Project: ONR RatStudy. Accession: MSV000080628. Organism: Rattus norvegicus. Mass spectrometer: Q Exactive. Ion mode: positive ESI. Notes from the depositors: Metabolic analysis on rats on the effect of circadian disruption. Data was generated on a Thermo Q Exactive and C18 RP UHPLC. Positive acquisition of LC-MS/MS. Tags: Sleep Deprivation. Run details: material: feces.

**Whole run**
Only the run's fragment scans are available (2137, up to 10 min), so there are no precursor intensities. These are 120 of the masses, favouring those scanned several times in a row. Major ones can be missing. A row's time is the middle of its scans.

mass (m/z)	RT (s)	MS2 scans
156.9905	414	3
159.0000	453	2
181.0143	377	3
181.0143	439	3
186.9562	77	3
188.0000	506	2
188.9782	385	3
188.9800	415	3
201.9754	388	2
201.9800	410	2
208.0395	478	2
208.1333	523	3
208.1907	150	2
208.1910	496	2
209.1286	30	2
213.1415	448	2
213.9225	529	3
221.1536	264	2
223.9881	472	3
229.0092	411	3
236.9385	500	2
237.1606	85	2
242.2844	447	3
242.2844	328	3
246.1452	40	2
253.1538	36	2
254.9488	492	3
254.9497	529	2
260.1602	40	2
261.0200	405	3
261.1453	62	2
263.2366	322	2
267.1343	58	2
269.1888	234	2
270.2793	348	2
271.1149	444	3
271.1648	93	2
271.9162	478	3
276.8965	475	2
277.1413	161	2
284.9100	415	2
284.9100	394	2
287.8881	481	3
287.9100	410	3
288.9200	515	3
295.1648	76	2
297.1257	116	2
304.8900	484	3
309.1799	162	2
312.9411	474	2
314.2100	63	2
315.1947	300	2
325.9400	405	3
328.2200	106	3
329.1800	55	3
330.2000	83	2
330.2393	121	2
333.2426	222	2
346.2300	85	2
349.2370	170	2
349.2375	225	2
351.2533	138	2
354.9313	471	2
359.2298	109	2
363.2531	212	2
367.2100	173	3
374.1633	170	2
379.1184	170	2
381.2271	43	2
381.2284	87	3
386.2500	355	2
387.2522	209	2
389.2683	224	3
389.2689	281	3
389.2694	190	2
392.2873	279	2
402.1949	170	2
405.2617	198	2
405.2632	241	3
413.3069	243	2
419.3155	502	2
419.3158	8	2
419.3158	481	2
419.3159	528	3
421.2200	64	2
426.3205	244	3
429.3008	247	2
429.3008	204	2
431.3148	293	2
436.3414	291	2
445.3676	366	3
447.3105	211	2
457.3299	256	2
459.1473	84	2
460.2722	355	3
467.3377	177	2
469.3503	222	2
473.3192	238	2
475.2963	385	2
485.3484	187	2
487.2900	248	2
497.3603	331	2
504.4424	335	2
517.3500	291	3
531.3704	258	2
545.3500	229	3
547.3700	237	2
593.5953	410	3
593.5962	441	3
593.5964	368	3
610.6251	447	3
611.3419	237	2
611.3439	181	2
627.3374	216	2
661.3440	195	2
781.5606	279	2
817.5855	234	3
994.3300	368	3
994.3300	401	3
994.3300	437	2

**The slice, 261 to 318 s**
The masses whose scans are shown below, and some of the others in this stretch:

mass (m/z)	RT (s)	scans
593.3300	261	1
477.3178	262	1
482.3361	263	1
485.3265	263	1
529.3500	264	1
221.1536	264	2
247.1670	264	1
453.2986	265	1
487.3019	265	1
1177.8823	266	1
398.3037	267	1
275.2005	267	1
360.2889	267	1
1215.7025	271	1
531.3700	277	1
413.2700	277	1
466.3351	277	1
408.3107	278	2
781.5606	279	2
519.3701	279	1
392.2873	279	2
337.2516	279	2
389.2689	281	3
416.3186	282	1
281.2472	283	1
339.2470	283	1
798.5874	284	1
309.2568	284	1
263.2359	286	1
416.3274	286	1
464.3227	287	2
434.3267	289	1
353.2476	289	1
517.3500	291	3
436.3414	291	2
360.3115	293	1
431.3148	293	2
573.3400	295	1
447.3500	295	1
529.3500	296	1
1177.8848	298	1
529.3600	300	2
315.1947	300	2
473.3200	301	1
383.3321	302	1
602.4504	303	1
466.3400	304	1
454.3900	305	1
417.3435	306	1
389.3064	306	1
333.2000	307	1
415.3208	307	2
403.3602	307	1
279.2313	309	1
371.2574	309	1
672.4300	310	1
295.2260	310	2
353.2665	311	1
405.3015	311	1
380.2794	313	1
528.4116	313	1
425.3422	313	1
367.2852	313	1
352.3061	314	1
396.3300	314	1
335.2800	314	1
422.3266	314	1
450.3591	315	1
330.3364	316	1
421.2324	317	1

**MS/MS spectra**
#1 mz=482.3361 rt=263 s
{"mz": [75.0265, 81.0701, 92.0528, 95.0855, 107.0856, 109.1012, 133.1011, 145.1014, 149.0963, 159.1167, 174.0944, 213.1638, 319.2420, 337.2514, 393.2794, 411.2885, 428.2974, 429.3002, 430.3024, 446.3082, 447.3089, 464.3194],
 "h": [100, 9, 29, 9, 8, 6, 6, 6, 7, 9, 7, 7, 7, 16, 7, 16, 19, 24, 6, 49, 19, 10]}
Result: Low-mass fragments fit 159.1167 C12H15+, 145.1014 C11H13+, 133.1011 C10H13+, 109.1012 C8H13+, 107.0856 C8H11+, 95.0855 C7H11+, 81.0701 C6H9+. No confident formula. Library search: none.

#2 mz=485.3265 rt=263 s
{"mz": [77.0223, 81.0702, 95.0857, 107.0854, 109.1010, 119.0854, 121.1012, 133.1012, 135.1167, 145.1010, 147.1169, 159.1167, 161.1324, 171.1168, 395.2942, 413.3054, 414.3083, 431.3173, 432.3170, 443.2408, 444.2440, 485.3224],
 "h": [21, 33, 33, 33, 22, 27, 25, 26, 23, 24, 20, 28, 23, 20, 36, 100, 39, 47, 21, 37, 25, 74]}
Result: Tentative composition C30H45O5+.
Annotated peaks: 77.0223 = C2H5O3+; 81.0702 = C6H9+; 95.0857 = C7H11+; 107.0854 = C8H11+; 109.1010 = C8H13+; 119.0854 = C9H11+; 121.1012 = C9H13+; 133.1012 = C10H13+; 135.1167 = C10H15+; 145.1010 = C11H13+; 147.1169 = C11H15+; 159.1167 = C12H15+; 161.1324 = C12H17+; 171.1168 = C13H15+; 395.2942 = C27H39O2+; 413.3054 = C27H41O3+; 431.3173 = C27H43O4+; 485.3224 = C30H45O5+ precursor

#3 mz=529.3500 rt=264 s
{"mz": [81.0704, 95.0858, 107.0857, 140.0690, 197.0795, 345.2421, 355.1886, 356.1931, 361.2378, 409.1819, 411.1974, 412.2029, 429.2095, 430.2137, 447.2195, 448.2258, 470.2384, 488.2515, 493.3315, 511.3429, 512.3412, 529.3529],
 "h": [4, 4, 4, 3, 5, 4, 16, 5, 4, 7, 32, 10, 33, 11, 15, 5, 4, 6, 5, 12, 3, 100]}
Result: C30H50NaO6+; most likely C30H50O6 as [M+Na]+. No structure assigned.

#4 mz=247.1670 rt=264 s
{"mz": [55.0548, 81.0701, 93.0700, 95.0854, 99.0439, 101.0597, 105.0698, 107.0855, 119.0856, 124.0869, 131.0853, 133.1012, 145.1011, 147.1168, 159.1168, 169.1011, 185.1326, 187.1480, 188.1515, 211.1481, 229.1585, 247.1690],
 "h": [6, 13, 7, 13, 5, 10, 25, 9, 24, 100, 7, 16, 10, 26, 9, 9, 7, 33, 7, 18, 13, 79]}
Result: Possibly a dimer of the ion at 124.0869. Low-mass fragments fit 131.0853 C10H11+, 107.0855 C8H11+, 95.0854 C7H11+, 93.0700 C7H9+, 81.0701 C6H9+, 55.0548 C4H7+. Tentative formulas, best first: C14H24NaO2+ 0.11. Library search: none.

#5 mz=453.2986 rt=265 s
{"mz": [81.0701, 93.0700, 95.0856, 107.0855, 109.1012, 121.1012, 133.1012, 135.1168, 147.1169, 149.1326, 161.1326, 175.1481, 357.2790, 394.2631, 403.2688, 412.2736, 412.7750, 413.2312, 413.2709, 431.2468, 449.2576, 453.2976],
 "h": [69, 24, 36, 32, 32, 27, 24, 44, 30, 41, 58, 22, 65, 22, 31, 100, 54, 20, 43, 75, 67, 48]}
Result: Ion formula C27H42NaO4+; adduct and structure open. This ion alone may not settle the call.
Annotated peaks: 81.0701 = C6H9+; 93.0700 = C7H9+; 95.0856 = C7H11+; 107.0855 = C8H11+; 109.1012 = C8H13+; 121.1012 = C9H13+; 133.1012 = C10H13+; 135.1168 = C10H15+; 147.1169 = C11H15+; 149.1326 = C11H17+; 161.1326 = C12H17+; 175.1481 = C13H19+; 357.2790 = C24H37O2+; 453.2976 = C27H42NaO4+ precursor

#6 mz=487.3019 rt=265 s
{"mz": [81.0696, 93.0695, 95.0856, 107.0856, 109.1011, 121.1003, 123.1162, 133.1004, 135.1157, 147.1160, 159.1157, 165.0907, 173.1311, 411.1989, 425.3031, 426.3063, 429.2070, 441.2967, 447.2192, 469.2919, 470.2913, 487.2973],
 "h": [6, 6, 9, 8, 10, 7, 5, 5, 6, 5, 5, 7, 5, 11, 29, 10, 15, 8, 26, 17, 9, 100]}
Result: Losses from the precursor: H2O to 469.2919, CH2O2 to 441.2967. Low-mass fragments fit 123.1162 C9H15+, 109.1011 C8H13+, 107.0856 C8H11+, 95.0856 C7H11+, 93.0695 C7H9+, 81.0696 C6H9+. No confident formula. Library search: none.

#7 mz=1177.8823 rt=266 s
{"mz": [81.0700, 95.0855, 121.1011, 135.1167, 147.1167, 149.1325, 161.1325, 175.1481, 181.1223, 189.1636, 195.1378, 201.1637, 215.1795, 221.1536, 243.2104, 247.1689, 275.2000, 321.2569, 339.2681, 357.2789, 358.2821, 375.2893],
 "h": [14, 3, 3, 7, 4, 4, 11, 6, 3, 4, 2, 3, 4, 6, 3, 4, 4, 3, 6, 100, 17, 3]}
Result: Low-mass fragments fit 161.1325 C12H17+, 135.1167 C10H15+, 81.0700 C6H9+. No confident formula. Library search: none.

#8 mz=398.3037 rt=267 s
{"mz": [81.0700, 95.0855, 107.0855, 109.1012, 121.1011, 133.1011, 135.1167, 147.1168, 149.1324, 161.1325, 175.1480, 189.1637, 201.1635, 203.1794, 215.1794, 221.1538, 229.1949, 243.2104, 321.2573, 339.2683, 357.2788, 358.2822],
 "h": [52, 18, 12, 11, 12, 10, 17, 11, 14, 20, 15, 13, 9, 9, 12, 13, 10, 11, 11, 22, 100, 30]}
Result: Tentative composition C26H40NO2+.
Annotated peaks: 81.0700 = C6H9+; 95.0855 = C7H11+; 107.0855 = C8H11+; 109.1012 = C8H13+; 121.1011 = C9H13+; 133.1011 = C10H13+; 135.1167 = C10H15+; 147.1168 = C11H15+; 149.1324 = C11H17+; 161.1325 = C12H17+; 175.1480 = C13H19+; 189.1637 = C14H21+; 201.1635 = C15H21+; 203.1794 = C15H23+; 215.1794 = C16H23+; 221.1538 = C14H21O2+; 229.1949 = C17H25+; 243.2104 = C18H27+; 321.2573 = C24H33+; 339.2683 = C24H35O+; 357.2788 = C24H37O2+
Candidates for C26H43NO4 [M+H-2H2O]+, with the chance of each: 0.10 CC(=O)NC1CC2CC(O)CCC2(C)C2CCC3(C)C(C(C)CCC(=O)O)CCC3C12; 0.07 CC(=O)NC1CCC2(C)C(C1)CC(O)C1C2CCC2(C)C(C(C)CCC(=O)O)CCC12 (in silico); 0.83 something else

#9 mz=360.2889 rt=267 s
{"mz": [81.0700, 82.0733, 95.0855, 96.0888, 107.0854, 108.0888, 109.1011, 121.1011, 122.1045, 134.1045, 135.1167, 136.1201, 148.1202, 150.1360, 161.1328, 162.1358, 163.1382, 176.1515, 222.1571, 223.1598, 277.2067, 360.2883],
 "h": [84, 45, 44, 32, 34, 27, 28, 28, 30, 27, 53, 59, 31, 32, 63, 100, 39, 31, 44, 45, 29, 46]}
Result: Low-mass fragments fit 161.1328 C12H17+, 135.1167 C10H15+, 121.1011 C9H13+, 109.1011 C8H13+, 107.0854 C8H11+, 95.0855 C7H11+, 81.0700 C6H9+. No confident formula. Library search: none.

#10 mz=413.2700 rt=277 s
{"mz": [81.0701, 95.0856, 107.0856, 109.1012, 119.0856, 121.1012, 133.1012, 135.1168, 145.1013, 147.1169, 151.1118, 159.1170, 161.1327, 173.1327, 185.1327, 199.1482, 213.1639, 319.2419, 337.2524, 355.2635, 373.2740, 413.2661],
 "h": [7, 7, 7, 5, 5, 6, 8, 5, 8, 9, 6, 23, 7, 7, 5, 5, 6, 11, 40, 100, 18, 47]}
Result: The ion is best explained as C26H37O4+.
Annotated peaks: 81.0701 = C6H9+; 95.0856 = C7H11+; 107.0856 = C8H11+; 109.1012 = C8H13+; 119.0856 = C9H11+; 121.1012 = C9H13+; 133.1012 = C10H13+; 135.1168 = C10H15+; 145.1013 = C11H13+; 147.1169 = C11H15+; 151.1118 = C10H15O+; 159.1170 = C12H15+; 161.1327 = C12H17+; 173.1327 = C13H17+; 185.1327 = C14H17+; 199.1482 = C15H19+; 213.1639 = C16H21+; 319.2419 = C24H31+; 337.2524 = C24H33O+; 355.2635 = C24H35O2+; 413.2661 = C26H37O4+ precursor

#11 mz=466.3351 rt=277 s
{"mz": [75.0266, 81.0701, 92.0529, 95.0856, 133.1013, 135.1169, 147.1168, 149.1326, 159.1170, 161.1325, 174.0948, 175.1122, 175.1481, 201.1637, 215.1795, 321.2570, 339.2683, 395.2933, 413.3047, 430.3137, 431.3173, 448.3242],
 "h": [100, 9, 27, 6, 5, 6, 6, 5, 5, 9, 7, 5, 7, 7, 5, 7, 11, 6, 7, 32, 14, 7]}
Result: C27H48NO3S+; most likely C27H47NO3S as [M+H]+. No structure assigned. Likely class: Steroids and steroid derivatives.
Annotated peaks: 75.0266 = C3H7S+; 81.0701 = C6H9+; 92.0529 = C3H10NS+; 95.0856 = C7H11+; 133.1013 = C10H13+; 135.1169 = C10H15+; 147.1168 = C11H15+; 149.1326 = C11H17+; 159.1170 = C12H15+; 161.1325 = C12H17+; 174.0948 = C8H16NOS+; 175.1122 = C12H15O+; 175.1481 = C13H19+; 201.1637 = C15H21+; 215.1795 = C16H23+; 321.2570 = C24H33+; 339.2683 = C24H35O+; 430.3137 = C27H44NOS+; 448.3242 = C27H46NO2S+
Candidates for C27H47NO3S [M+H]+, with the chance of each: 0.16 CSCCNC(=O)CCC(C)C1CCC2C3CCC4CC(O)CCC4(C)C3CC(O)C12C; 0.11 CSCCNC(=O)CCC(C)C1CCC2C3C(O)CC4CC(O)CCC4(C)C3CCC12C; 0.03 CSCCNC(=O)CCC(C)C1CCC2C3CC(O)C4CC(O)CCC4(C)C3CCC12C (in silico); 0.70 something else

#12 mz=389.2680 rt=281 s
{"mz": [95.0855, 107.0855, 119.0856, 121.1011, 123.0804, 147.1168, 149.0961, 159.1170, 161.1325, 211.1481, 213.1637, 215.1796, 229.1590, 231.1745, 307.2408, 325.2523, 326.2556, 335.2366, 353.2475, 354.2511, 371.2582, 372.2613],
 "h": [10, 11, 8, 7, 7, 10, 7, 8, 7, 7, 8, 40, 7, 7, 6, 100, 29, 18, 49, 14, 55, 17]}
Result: Level 3: related to the [M+H-H2O]+ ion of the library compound, CC(C=CC(=O)O)C1CCC2C3CCC4CC(O)CCC4(C)C3CC(O)C12C, with +O (+15.9949 Da). Ion formula C24H37O4+. Treat the relationship as a lead only.
Annotated peaks: 95.0855 = C7H11+; 107.0855 = C8H11+; 119.0856 = C9H11+; 121.1011 = C9H13+; 123.0804 = C8H11O+; 147.1168 = C11H15+; 149.0961 = C10H13O+; 159.1170 = C12H15+; 161.1325 = C12H17+; 211.1481 = C16H19+; 213.1637 = C16H21+; 215.1796 = C16H23+; 229.1590 = C16H21O+; 231.1745 = C16H23O+; 325.2523 = C23H33O+; 335.2366 = C24H31O+; 353.2475 = C24H33O2+; 371.2582 = C24H35O3+

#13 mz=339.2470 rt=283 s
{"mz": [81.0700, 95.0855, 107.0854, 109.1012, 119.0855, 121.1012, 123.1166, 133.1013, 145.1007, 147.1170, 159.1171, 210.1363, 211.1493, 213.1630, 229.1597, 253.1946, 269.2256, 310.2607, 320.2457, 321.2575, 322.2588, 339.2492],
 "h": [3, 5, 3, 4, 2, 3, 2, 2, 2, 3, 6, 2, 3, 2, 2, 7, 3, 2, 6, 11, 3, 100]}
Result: Low-mass fragments fit 147.1170 C11H15+, 133.1013 C10H13+, 123.1166 C9H15+, 121.1012 C9H13+, 119.0855 C9H11+, 109.1012 C8H13+, 107.0854 C8H11+, 95.0855 C7H11+, 81.0700 C6H9+. No confident formula. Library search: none.

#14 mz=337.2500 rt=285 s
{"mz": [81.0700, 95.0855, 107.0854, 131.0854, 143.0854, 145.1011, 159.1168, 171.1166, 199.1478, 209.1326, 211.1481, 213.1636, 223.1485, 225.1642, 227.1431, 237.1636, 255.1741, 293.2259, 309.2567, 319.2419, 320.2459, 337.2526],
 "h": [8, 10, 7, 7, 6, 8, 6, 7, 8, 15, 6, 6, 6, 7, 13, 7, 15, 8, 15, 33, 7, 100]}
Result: Ion formula C24H33O+; adduct and structure open.
Annotated peaks: 81.0700 = C6H9+; 95.0855 = C7H11+; 107.0854 = C8H11+; 131.0854 = C10H11+; 143.0854 = C11H11+; 145.1011 = C11H13+; 159.1168 = C12H15+; 171.1166 = C13H15+; 199.1478 = C15H19+; 209.1326 = C16H17+; 211.1481 = C16H19+; 213.1636 = C16H21+; 223.1485 = C17H19+; 225.1642 = C17H21+; 227.1431 = C16H19O+; 237.1636 = C18H21+; 255.1741 = C18H23O+; 293.2259 = C22H29+; 309.2567 = C23H33+; 319.2419 = C24H31+; 337.2526 = C24H33O+ precursor

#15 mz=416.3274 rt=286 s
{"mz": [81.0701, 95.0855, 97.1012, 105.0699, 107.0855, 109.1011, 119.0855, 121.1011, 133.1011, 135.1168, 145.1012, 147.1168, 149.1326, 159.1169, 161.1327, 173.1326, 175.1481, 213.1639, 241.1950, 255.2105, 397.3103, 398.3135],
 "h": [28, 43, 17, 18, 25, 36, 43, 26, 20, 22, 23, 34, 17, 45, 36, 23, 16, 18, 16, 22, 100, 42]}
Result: Best formula C25H41N3O2 as [M+H]+; not identified further.
Annotated peaks: 81.0701 = C6H9+; 95.0855 = C7H11+; 97.1012 = C7H13+; 105.0699 = C8H9+; 107.0855 = C8H11+; 109.1011 = C8H13+; 119.0855 = C9H11+; 121.1011 = C9H13+; 133.1011 = C10H13+; 135.1168 = C10H15+; 145.1012 = C11H13+; 147.1168 = C11H15+; 149.1326 = C11H17+; 159.1169 = C12H15+; 161.1327 = C12H17+; 173.1326 = C13H17+; 175.1481 = C13H19+; 213.1639 = C16H21+; 241.1950 = C18H25+; 255.2105 = C19H27+; 397.3103 = C25H39N3O+•

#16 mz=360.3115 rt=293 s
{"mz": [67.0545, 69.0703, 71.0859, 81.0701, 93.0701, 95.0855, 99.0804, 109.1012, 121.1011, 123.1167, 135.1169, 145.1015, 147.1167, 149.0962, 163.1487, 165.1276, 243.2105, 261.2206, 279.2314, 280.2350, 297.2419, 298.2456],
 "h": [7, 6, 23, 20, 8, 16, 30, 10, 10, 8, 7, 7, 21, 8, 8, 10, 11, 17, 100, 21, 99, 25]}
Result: C20H42NO4+; most likely C20H38O4 as [M+NH4]+. No structure assigned. Likely class: Fatty Acyls.
Annotated peaks: 67.0545 = C5H7+; 69.0703 = C5H9+; 71.0859 = C5H11+; 81.0701 = C6H9+; 93.0701 = C7H9+; 95.0855 = C7H11+; 99.0804 = C6H11O+; 109.1012 = C8H13+; 121.1011 = C9H13+; 123.1167 = C9H15+; 135.1169 = C10H15+; 145.1015 = C11H13+; 147.1167 = C11H15+; 149.0962 = C10H13O+; 163.1487 = C12H19+; 165.1276 = C11H17O+; 243.2105 = C18H27+; 261.2206 = C18H29O+; 279.2314 = C18H31O2+; 297.2419 = C18H33O3+

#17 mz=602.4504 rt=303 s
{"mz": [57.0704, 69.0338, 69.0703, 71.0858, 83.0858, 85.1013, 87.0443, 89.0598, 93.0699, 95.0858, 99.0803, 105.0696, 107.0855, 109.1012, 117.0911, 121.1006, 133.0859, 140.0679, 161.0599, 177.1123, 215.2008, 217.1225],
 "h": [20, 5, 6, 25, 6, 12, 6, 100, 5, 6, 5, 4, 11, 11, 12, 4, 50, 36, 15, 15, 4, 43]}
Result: Tentative composition C29H64NO11+.
Annotated peaks: 57.0704 = C4H9+; 69.0338 = C4H5O+; 69.0703 = C5H9+; 71.0858 = C5H11+; 83.0858 = C6H11+; 85.1013 = C6H13+; 87.0443 = C4H7O2+; 89.0598 = C4H9O2+; 93.0699 = C7H9+; 95.0858 = C7H11+; 99.0803 = C6H11O+; 105.0696 = C8H9+; 107.0855 = C8H11+; 109.1012 = C8H13+; 117.0911 = C6H13O2+; 121.1006 = C9H13+; 133.0859 = C6H13O3+; 161.0599 = C10H9O2+; 177.1123 = C8H17O4+; 215.2008 = C13H27O2+; 217.1225 = C14H17O2+
Candidates for C29H60O11 [M+NH4]+, with the chance of each: 0.43 CCCCCCCCCOCCOCCOCCOCCOCCOCCOCCOCCOCCOCCO; 0.57 something else

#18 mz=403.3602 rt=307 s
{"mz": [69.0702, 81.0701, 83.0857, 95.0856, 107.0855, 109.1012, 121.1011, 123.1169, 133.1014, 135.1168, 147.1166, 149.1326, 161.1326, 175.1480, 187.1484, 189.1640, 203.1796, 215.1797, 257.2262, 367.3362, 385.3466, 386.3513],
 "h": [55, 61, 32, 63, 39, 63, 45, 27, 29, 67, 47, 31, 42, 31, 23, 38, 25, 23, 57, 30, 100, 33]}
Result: Ion formula C27H47O2+; adduct and structure open. Likely class: Steroids and steroid derivatives.
Annotated peaks: 69.0702 = C5H9+; 81.0701 = C6H9+; 83.0857 = C6H11+; 95.0856 = C7H11+; 107.0855 = C8H11+; 109.1012 = C8H13+; 121.1011 = C9H13+; 123.1169 = C9H15+; 133.1014 = C10H13+; 135.1168 = C10H15+; 147.1166 = C11H15+; 149.1326 = C11H17+; 161.1326 = C12H17+; 175.1480 = C13H19+; 187.1484 = C14H19+; 189.1640 = C14H21+; 203.1796 = C15H23+; 215.1797 = C16H23+; 257.2262 = C19H29+; 367.3362 = C27H43+; 385.3466 = C27H45O+

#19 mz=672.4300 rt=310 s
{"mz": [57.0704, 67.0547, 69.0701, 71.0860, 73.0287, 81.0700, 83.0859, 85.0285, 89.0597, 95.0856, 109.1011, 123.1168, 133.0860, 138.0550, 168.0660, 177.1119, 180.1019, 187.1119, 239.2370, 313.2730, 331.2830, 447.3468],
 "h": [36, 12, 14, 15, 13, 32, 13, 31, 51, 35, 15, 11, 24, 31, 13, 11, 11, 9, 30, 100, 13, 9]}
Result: Low-mass fragments fit 168.0660 C8H10NO3+, 123.1168 C9H15+, 109.1011 C8H13+, 95.0856 C7H11+, 89.0597 C4H9O2+, 85.0285 C4H5O2+, 83.0859 C6H11+, 81.0700 C6H9+, 73.0287 C3H5O2+, 71.0860 C5H11+, 69.0701 C5H9+, 67.0547 C5H7+, 57.0704 C4H9+. Often a marker: 89.0597 (polyethylene glycol unit); isomers are possible. Tentative formulas, best first: C35H62NO11+ 0.20. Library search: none.

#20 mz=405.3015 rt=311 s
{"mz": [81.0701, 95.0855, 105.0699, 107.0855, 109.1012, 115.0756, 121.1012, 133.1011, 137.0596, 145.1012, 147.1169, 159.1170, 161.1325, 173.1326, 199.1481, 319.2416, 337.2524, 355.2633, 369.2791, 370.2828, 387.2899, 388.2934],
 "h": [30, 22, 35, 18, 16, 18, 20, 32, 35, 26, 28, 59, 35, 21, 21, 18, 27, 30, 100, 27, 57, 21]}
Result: Level 3: C25H40O4 | [M+H]+ | COC(=O)CCC(C)C1CCC2C3CC(=O)C4CC(O)CCC4(C)C3CCC12C or isomer. Compound class: Lipids and lipid-like molecules / Steroids and steroid derivatives.
Annotated peaks: 81.0701 = C6H9+; 95.0855 = C7H11+; 105.0699 = C8H9+; 107.0855 = C8H11+; 109.1012 = C8H13+; 115.0756 = C6H11O2+; 121.1012 = C9H13+; 133.1011 = C10H13+; 145.1012 = C11H13+; 147.1169 = C11H15+; 159.1170 = C12H15+; 161.1325 = C12H17+; 173.1326 = C13H17+; 199.1481 = C15H19+; 319.2416 = C24H31+; 337.2524 = C24H33O+; 355.2633 = C24H35O2+; 369.2791 = C25H37O2+; 387.2899 = C25H39O3+

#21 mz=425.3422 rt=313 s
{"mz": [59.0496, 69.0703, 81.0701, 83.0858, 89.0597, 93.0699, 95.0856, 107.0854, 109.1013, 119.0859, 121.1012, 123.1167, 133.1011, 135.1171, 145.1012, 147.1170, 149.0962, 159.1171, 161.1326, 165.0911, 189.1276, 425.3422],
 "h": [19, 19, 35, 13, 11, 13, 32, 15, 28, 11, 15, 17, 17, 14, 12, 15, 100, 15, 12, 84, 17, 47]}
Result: Ion formula C29H45O2+; adduct and structure open. Likely class: Prenol lipids.
Annotated peaks: 59.0496 = C3H7O+; 69.0703 = C5H9+; 81.0701 = C6H9+; 83.0858 = C6H11+; 93.0699 = C7H9+; 95.0856 = C7H11+; 107.0854 = C8H11+; 109.1013 = C8H13+; 119.0859 = C9H11+; 121.1012 = C9H13+; 123.1167 = C9H15+; 133.1011 = C10H13+; 135.1171 = C10H15+; 145.1012 = C11H13+; 147.1170 = C11H15+; 149.0962 = C10H13O+; 159.1171 = C12H15+; 161.1326 = C12H17+; 165.0911 = C10H13O2+; 189.1276 = C13H17O+; 425.3422 = C29H45O2+ precursor

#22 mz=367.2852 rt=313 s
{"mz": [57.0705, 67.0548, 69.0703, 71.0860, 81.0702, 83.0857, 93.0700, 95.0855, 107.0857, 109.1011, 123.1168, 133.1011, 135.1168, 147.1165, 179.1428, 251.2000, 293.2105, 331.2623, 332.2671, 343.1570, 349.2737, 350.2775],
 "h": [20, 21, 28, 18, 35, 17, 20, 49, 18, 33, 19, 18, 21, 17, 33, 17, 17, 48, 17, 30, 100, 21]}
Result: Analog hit: FA 18:1;O2 | [M+H-H2O]+ | delta +70.0419 | +C4H6O. Ion formula C22H39O4+. The formula is firmer than the structure.
Annotated peaks: 57.0705 = C4H9+; 67.0548 = C5H7+; 69.0703 = C5H9+; 71.0860 = C5H11+; 81.0702 = C6H9+; 83.0857 = C6H11+; 93.0700 = C7H9+; 95.0855 = C7H11+; 107.0857 = C8H11+; 109.1011 = C8H13+; 123.1168 = C9H15+; 133.1011 = C10H13+; 135.1168 = C10H15+; 147.1165 = C11H15+; 179.1428 = C12H19O+; 251.2000 = C16H27O2+; 331.2623 = C22H35O2+; 349.2737 = C22H37O3+

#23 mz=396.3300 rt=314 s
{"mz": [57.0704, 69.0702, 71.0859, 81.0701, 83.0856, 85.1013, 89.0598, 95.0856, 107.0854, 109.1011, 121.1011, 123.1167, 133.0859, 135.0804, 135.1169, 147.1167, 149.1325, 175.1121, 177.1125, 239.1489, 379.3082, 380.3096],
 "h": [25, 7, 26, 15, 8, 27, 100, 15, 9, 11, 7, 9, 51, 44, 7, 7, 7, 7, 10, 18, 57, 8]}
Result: C20H46NO6+; most likely C20H42O6 as [M+NH4]+. No structure assigned. Likely class: Organooxygen compounds.
Annotated peaks: 57.0704 = C4H9+; 69.0702 = C5H9+; 71.0859 = C5H11+; 81.0701 = C6H9+; 83.0856 = C6H11+; 85.1013 = C6H13+; 89.0598 = C4H9O2+; 95.0856 = C7H11+; 107.0854 = C8H11+; 109.1011 = C8H13+; 121.1011 = C9H13+; 123.1167 = C9H15+; 133.0859 = C6H13O3+; 135.0804 = C9H11O+; 135.1169 = C10H15+; 147.1167 = C11H15+; 149.1325 = C11H17+; 175.1121 = C12H15O+; 177.1125 = C8H17O4+; 239.1489 = C10H23O6+
Candidates for C20H42O6 [M+NH4]+, with the chance of each: 0.52 2-[2-[2-[2-(2-decoxyethoxy)ethoxy]ethoxy]ethoxy]ethanol, CCCCCCCCCCOCCOCCOCCOCCOCCO; 0.06 CCCCC(C)CCCCOCCOCCOCCOCCOCCO; 0.05 CCCCCCC(C)CCOCCOCCOCCOCCOCCO; 0.04 CC(C)CCCCCCCOCCOCCOCCOCCOCCO; 0.04 CCCCCC(C)CCCOCCOCCOCCOCCOCCO; 0.29 something else

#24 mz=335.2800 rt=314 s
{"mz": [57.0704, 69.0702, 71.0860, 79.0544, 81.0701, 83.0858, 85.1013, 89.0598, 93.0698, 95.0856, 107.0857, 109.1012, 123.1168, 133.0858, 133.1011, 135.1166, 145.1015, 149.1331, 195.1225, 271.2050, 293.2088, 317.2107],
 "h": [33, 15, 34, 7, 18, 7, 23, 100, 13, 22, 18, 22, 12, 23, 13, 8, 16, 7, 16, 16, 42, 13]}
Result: C18H39O5+; most likely C18H38O5 as [M+H]+. No structure assigned. Likely class: Organooxygen compounds.
Annotated peaks: 57.0704 = C4H9+; 69.0702 = C5H9+; 71.0860 = C5H11+; 79.0544 = C6H7+; 81.0701 = C6H9+; 83.0858 = C6H11+; 85.1013 = C6H13+; 93.0698 = C7H9+; 95.0856 = C7H11+; 107.0857 = C8H11+; 109.1012 = C8H13+; 123.1168 = C9H15+; 133.1011 = C10H13+; 135.1166 = C10H15+; 145.1015 = C11H13+; 149.1331 = C11H17+; 195.1225 = C8H19O5+
Candidates for C18H38O5 [M+H]+, with the chance of each: 0.49 2-[2-[2-(2-decoxyethoxy)ethoxy]ethoxy]ethanol, CCCCCCCCCCOCCOCCOCCOCCO; 0.51 something else

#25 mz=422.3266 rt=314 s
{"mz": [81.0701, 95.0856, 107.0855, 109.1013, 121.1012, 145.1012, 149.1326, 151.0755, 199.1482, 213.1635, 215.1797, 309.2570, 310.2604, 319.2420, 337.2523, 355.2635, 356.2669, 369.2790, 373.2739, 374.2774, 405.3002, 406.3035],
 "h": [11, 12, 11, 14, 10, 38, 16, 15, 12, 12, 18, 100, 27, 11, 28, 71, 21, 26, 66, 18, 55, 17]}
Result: Comes out with scan 20, and the two masses fit one molecule, C25H40O4, as [M+H]+ there and [M+NH4]+ here. That would make the ion C25H44NO4+.
Annotated peaks: 81.0701 = C6H9+; 95.0856 = C7H11+; 107.0855 = C8H11+; 109.1013 = C8H13+; 121.1012 = C9H13+; 145.1012 = C11H13+; 149.1326 = C11H17+; 151.0755 = C9H11O2+; 199.1482 = C15H19+; 213.1635 = C16H21+; 215.1797 = C16H23+; 309.2570 = C23H33+; 319.2420 = C24H31+; 337.2523 = C24H33O+; 355.2635 = C24H35O2+; 369.2790 = C25H37O2+; 373.2739 = C24H37O3+; 405.3002 = C25H41O4+

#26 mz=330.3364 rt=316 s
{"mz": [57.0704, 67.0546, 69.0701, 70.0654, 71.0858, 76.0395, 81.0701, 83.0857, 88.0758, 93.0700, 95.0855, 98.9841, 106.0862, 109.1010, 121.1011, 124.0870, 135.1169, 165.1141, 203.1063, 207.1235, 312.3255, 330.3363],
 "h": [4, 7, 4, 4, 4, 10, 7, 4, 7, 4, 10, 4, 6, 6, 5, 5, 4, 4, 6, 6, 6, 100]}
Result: Ion formula C20H44NO2+; adduct and structure open.
Annotated peaks: 57.0704 = C4H9+; 67.0546 = C5H7+; 69.0701 = C5H9+; 71.0858 = C5H11+; 81.0701 = C6H9+; 83.0857 = C6H11+; 93.0700 = C7H9+; 95.0855 = C7H11+; 109.1010 = C8H13+; 121.1011 = C9H13+; 135.1169 = C10H15+; 312.3255 = C20H42NO+; 330.3363 = C20H44NO2+ precursor

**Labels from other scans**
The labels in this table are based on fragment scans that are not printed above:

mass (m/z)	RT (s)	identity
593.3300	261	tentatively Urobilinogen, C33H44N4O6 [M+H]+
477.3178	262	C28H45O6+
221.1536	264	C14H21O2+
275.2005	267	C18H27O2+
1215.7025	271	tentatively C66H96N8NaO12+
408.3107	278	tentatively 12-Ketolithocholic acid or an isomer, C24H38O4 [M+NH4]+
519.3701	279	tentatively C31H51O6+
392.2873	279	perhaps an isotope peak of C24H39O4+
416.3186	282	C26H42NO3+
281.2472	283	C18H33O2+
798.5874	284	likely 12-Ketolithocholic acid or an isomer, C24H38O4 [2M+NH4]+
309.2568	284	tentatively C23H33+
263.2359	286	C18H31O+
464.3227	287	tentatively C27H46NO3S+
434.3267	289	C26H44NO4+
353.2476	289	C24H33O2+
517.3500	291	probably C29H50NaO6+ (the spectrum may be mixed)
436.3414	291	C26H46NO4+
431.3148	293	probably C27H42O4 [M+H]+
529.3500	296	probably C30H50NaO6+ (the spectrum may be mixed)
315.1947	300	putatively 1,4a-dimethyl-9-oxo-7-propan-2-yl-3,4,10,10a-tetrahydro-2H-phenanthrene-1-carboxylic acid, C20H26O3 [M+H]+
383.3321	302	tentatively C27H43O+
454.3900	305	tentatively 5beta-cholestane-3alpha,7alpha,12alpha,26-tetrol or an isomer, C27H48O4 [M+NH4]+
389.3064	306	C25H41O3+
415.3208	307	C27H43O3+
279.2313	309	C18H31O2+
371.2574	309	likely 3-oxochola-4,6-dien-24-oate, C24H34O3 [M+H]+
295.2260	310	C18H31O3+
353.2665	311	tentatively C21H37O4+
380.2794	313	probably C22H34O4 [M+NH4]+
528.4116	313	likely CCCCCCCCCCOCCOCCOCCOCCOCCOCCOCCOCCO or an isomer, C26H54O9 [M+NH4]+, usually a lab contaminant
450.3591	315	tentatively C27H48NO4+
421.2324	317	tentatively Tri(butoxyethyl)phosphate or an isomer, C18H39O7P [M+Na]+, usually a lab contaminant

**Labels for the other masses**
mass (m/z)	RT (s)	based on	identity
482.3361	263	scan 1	unknown
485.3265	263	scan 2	tentatively C30H45O5+
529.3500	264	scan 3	probably C30H50O6 [M+Na]+
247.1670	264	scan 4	unknown
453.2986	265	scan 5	probably C27H42NaO4+
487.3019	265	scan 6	unknown
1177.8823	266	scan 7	unknown
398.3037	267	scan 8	tentatively C26H40NO2+
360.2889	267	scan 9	unknown
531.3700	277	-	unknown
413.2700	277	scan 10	C26H37O4+
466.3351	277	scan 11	probably C27H47NO3S [M+H]+
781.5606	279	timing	probably [2M+H]+ of the molecule that gives 798.5874 (likely 12-Ketolithocholic acid or an isomer)
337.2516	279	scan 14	C24H33O+
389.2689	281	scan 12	C24H37O4+
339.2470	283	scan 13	unknown
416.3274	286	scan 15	probably C25H41N3O2 [M+H]+
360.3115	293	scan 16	probably C20H38O4 [M+NH4]+
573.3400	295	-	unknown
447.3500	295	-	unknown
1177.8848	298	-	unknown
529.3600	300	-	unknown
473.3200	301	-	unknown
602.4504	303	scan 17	tentatively C29H64NO11+
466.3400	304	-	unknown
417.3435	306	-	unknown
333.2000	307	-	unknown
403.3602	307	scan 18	C27H47O2+
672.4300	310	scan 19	unknown
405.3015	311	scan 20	tentatively COC(=O)CCC(C)C1CCC2C3CC(=O)C4CC(O)CCC4(C)C3CCC12C or an isomer, C25H40O4 [M+H]+
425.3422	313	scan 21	C29H45O2+
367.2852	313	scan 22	C22H39O4+
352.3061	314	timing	probably [M+NH4]+ of the molecule that gives 335.2800 (C18H38O5)
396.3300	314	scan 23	probably C20H42O6 [M+NH4]+
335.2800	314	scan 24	probably C18H38O5 [M+H]+
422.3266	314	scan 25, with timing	probably [M+NH4]+ of the molecule that gives 405.3015 (C25H40O4)
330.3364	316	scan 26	C20H44NO2+

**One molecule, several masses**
- At 284 s, 2 masses probably come from one molecule, likely 12-Ketolithocholic acid or an isomer (C24H38O4): 798.5874 [2M+NH4]+ and 781.5606 [2M+H]+.
- At 311 s, 2 masses probably come from one molecule, tentatively COC(=O)CCC(C)C1CCC2C3CC(=O)C4CC(O)CCC4(C)C3CCC12C or an isomer (C25H40O4): 405.3015 [M+H]+ and 422.3266 [M+NH4]+.
- At 314 s, 2 masses probably come from one molecule, C18H38O5: 335.2800 [M+H]+ and 352.3061 [M+NH4]+.